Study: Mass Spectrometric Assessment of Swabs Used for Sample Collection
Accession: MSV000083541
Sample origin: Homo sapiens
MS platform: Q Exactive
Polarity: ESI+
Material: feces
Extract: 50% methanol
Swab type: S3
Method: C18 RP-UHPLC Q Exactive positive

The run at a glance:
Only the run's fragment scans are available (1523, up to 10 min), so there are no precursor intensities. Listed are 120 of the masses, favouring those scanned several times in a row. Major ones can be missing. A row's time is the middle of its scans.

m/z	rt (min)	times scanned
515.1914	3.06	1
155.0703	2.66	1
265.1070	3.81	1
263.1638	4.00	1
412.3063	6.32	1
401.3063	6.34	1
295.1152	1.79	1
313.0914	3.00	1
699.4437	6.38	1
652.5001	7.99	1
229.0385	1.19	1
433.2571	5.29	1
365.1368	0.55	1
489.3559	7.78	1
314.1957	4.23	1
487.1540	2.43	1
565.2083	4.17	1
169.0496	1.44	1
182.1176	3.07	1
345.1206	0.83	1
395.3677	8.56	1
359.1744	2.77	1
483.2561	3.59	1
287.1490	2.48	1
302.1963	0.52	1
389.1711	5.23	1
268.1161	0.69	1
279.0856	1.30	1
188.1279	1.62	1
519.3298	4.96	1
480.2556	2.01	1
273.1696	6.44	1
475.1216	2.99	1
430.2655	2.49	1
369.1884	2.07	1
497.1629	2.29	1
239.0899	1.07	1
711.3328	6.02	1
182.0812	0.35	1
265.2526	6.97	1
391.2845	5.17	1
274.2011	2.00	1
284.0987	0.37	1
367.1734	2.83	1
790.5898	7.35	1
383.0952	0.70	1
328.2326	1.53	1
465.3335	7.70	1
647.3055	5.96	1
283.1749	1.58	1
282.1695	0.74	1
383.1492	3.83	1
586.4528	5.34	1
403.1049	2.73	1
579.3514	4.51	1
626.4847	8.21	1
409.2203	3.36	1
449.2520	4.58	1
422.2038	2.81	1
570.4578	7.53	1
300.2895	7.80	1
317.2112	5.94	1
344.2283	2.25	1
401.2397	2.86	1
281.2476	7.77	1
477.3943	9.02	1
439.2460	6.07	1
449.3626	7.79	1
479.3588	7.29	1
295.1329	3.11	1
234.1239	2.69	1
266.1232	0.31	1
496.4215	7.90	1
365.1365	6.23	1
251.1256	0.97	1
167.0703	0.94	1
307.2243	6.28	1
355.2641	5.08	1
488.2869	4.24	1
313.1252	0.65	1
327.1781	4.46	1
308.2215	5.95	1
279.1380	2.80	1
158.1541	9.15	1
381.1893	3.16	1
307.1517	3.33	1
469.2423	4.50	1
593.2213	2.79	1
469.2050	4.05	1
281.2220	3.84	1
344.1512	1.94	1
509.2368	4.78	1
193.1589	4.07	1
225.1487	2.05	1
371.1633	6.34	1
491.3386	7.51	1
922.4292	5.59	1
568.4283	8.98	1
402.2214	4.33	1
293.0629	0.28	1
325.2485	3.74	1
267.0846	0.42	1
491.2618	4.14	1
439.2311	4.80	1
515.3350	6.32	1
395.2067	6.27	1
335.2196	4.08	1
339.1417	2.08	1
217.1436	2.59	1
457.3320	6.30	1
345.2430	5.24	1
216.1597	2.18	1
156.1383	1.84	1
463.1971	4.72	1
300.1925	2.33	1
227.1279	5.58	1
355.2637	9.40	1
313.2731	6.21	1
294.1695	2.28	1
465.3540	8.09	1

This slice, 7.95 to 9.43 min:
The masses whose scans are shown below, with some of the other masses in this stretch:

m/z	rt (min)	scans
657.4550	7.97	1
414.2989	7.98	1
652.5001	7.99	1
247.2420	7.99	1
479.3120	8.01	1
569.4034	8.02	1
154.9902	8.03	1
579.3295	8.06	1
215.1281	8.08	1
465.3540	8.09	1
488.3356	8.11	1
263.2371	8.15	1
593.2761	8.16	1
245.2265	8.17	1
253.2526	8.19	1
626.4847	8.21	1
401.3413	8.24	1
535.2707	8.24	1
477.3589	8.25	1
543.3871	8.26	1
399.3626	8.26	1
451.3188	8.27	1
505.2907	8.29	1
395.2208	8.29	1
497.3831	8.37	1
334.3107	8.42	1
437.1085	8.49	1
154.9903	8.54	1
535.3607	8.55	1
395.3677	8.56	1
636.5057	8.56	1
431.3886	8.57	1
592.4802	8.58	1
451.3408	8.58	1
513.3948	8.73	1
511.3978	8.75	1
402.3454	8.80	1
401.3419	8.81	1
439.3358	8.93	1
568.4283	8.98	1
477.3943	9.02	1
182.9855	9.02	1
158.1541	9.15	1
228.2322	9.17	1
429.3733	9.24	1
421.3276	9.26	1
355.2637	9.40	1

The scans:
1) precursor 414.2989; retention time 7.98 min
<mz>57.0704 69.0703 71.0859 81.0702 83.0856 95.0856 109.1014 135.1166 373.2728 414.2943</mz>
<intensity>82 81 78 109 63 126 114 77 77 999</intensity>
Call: Ranked ion formulas (unconfirmed): C26H40NO3+, score 0.50; C19H45NO6P+, score 0.15. By mass alone: 135.1166 C10H15+, 109.1014 C8H13+, 95.0856 C7H11+, 83.0856 C6H11+, 81.0702 C6H9+, 71.0859 C5H11+, 69.0703 C5H9+, 57.0704 C4H9+.

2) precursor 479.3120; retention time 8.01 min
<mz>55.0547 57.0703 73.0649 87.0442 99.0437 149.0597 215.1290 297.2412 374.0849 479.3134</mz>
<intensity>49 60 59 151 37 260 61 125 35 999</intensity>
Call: By mass alone: 87.0442 C4H7O2+, 73.0649 C4H9O+, 57.0703 C4H9+, 55.0547 C4H7+.

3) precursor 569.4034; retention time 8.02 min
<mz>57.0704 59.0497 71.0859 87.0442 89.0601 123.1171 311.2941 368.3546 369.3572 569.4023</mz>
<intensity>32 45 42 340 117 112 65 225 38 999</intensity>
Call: Best ion formula, uncertain: C30H58NaO8+. This ion alone may not settle the call. Confidence 0.67.
Assigned peaks: m/z 569.4023 C30H58NaO8+ precursor; m/z 311.2941 C20H39O2+; m/z 123.1171 C9H15+; m/z 87.0442 C4H7O2+; m/z 71.0859 C5H11+; m/z 59.0497 C3H7O+; m/z 57.0704 C4H9+

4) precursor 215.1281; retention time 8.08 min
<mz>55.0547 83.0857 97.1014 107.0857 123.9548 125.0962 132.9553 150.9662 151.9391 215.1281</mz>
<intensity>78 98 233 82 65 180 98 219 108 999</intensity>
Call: Best ion formula, uncertain: C11H19O4+. Confidence 0.51.
Assigned peaks: m/z 215.1281 C11H19O4+ precursor; m/z 125.0962 C8H13O+; m/z 107.0857 C8H11+; m/z 97.1014 C7H13+; m/z 83.0857 C6H11+; m/z 55.0547 C4H7+

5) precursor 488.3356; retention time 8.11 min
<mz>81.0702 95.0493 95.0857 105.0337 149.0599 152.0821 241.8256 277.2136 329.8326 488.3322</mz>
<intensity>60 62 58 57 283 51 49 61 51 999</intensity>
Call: By mass alone: 152.0821 C7H10N3O+, 95.0857 C7H11+, 95.0493 C6H7O+, 81.0702 C6H9+.

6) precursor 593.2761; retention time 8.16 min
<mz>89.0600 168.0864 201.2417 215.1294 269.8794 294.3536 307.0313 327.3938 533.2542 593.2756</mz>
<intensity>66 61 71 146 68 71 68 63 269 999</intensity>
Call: Losses from the precursor: C2H4O2 to 533.2542. By mass alone: 89.0600 C4H9O2+. Commonly read as 89.0600 (polyethylene glycol unit), though other structures fit.

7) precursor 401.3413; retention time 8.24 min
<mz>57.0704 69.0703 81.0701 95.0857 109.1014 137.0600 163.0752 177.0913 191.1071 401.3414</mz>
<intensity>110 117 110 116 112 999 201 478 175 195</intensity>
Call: The ion is C27H45O2+. Confidence 0.97. Class: Prenol lipids. This scan alone may not settle the call.
Assigned peaks: m/z 401.3414 C27H45O2+ precursor; m/z 191.1071 C12H15O2+; m/z 177.0913 C11H13O2+; m/z 163.0752 C10H11O2+; m/z 137.0600 C8H9O2+; m/z 109.1014 C8H13+; m/z 95.0857 C7H11+; m/z 81.0701 C6H9+; m/z 69.0703 C5H9+; m/z 57.0704 C4H9+

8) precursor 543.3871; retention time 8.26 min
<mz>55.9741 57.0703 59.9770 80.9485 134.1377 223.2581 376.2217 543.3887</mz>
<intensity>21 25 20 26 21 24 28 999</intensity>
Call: The ion is C28H56NaO8+. This ion alone may not settle the call.

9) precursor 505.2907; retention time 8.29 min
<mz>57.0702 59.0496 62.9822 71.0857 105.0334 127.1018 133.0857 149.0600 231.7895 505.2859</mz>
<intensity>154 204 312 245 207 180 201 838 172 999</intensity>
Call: By mass alone: 71.0857 C5H11+, 59.0496 C3H7O+, 57.0702 C4H9+.

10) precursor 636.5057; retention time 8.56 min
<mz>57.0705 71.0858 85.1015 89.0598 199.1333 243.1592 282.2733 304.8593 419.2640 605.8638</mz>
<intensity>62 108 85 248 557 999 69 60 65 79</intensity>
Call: Ranked ion formulas (unconfirmed): C34H70NO9+, score 0.70. If right, neutral C34H66O9, [M+NH4]+. Under C34H70NO9+: fragment formulas: 243.1592 C13H23O4+, 199.1333 C11H19O3+, 85.1015 C6H13+, 71.0858 C5H11+, 57.0705 C4H9+.

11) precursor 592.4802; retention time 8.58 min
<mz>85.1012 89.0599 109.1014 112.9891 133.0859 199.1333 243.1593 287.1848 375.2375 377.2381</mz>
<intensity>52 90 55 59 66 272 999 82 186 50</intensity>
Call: Ranked ion formulas (unconfirmed): C32H66NO8+, score 0.38. By mass alone: 133.0859 C6H13O3+, 109.1014 C8H13+, 89.0599 C4H9O2+, 85.1012 C6H13+.

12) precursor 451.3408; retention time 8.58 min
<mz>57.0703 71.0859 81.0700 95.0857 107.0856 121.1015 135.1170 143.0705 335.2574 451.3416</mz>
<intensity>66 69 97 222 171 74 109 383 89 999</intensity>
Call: Ranked ion formulas (unconfirmed): C27H47O5+, score 0.64. Under C27H47O5+: assigned product ions: 335.2574 C21H35O3+, 143.0705 C7H11O3+, 135.1170 C10H15+, 121.1015 C9H13+, 107.0856 C8H11+, 95.0857 C7H11+, 81.0700 C6H9+, 71.0859 C5H11+, 57.0703 C4H9+.

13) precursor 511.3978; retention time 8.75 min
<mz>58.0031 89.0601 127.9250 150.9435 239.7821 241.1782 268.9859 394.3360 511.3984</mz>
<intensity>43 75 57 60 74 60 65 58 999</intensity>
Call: Best ion formula, uncertain: C30H55O6+. This scan alone may not settle the call.

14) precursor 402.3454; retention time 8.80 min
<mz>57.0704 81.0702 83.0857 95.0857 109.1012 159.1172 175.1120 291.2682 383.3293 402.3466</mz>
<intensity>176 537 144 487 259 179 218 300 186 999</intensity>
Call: Likely formula C27H44O2 ([M+H]+, ion C27H45O2+). What was isolated is the M+1 isotope of that ion. Confidence 0.79.

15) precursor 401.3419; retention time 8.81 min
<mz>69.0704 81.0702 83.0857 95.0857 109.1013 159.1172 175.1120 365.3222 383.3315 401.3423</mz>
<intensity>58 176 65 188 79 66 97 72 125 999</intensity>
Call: [M+H]+ of C27H44O2; probably 7-Oxocholesterol, CC(C)CCCC(C)C1CCC2C3C(=O)C=C4CC(O)CCC4(C)C3CCC12C or a near isomer. Confidence 0.76. Class: Steroids and steroid derivatives.
Ranked candidates for C27H44O2 [M+H]+: 0.45 7-Oxocholesterol, CC(C)CCCC(C)C1CCC2C3C(=O)C=C4CC(O)CCC4(C)C3CCC12C; 0.06 CC(C)CCCC(C)C1CCC2C3C(=O)C4OC45CCCCC5(C)C3CCC12C; 0.04 7-Dehydrocholesterol 5,6-oxide, CC(C)CCCC(C)C1CCC2C3=CC4OC45CC(O)CCC5(C)C3CCC21C; 0.45 none of these
Assigned peaks: m/z 401.3423 C27H45O2+ precursor; m/z 383.3315 C27H43O+; m/z 365.3222 C27H41+; m/z 175.1120 C12H15O+; m/z 159.1172 C12H15+; m/z 109.1013 C8H13+; m/z 95.0857 C7H11+; m/z 83.0857 C6H11+; m/z 81.0702 C6H9+; m/z 69.0704 C5H9+

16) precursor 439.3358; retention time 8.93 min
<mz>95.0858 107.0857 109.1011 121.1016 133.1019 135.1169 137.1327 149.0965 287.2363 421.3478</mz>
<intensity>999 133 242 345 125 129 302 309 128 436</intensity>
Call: By mass alone: 149.0965 C10H13O+, 137.1327 C10H17+, 135.1169 C10H15+, 133.1019 C10H13+, 121.1016 C9H13+, 109.1011 C8H13+, 107.0857 C8H11+, 95.0858 C7H11+.

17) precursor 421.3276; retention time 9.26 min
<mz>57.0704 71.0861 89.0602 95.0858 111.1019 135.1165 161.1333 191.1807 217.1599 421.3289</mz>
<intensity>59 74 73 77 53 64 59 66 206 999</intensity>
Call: Ranked ion formulas (unconfirmed): C21H45N2O6+, score 0.27. By mass alone: 161.1333 C12H17+, 135.1165 C10H15+, 95.0858 C7H11+, 89.0602 C4H9O2+, 71.0861 C5H11+, 57.0704 C4H9+. Commonly read as 89.0602 (polyethylene glycol unit), though other structures fit.

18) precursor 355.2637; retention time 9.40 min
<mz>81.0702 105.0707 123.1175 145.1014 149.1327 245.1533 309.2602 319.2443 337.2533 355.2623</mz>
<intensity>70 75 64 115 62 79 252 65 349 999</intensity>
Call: Best ion formula, uncertain: C24H35O2+. Confidence 0.87.
Assigned peaks: m/z 355.2623 C24H35O2+ precursor; m/z 337.2533 C24H33O+; m/z 245.1533 C16H21O2+; m/z 149.1327 C11H17+; m/z 145.1014 C11H13+; m/z 123.1175 C9H15+; m/z 105.0707 C8H9+; m/z 81.0702 C6H9+

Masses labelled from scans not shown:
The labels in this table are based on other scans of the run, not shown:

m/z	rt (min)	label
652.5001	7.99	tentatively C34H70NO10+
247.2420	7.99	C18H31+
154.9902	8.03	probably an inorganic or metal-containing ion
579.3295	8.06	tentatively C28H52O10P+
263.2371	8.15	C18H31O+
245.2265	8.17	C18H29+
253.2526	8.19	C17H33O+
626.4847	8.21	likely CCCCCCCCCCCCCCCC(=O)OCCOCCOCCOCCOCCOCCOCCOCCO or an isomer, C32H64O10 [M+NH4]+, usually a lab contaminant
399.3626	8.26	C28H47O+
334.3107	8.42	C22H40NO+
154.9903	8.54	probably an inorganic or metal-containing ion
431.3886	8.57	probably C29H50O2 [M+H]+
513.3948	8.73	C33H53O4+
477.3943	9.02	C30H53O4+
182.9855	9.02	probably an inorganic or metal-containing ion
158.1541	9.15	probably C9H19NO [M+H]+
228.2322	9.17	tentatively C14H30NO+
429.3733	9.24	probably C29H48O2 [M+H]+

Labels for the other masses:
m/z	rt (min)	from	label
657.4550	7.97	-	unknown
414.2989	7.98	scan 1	unknown
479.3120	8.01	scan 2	unknown
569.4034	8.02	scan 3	tentatively C30H58NaO8+
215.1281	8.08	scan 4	tentatively C11H19O4+
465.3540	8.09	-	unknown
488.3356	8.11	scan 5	unknown
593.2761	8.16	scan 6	unknown
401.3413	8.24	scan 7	probably C27H45O2+
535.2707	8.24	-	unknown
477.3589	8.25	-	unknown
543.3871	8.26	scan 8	probably C28H56NaO8+
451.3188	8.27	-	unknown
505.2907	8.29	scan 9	unknown
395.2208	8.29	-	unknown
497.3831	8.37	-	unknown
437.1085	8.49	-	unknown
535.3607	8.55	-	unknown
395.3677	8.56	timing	probably [M+H-2H2O]+ of the molecule that gives 431.3886 (C29H50O2)
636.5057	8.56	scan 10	unknown
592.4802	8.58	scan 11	unknown
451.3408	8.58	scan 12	unknown
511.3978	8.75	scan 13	tentatively C30H55O6+
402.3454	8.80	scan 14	perhaps an isotope peak of C27H45O2+
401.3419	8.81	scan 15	likely 7-Oxocholesterol or an isomer, C27H44O2 [M+H]+
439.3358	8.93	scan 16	unknown
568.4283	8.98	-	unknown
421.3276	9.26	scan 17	unknown
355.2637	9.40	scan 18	tentatively C24H35O2+

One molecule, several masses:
- At 8.57 min, 2 masses probably come from one molecule, C29H50O2: 431.3886 [M+H]+ and 395.3677 [M+H-2H2O]+.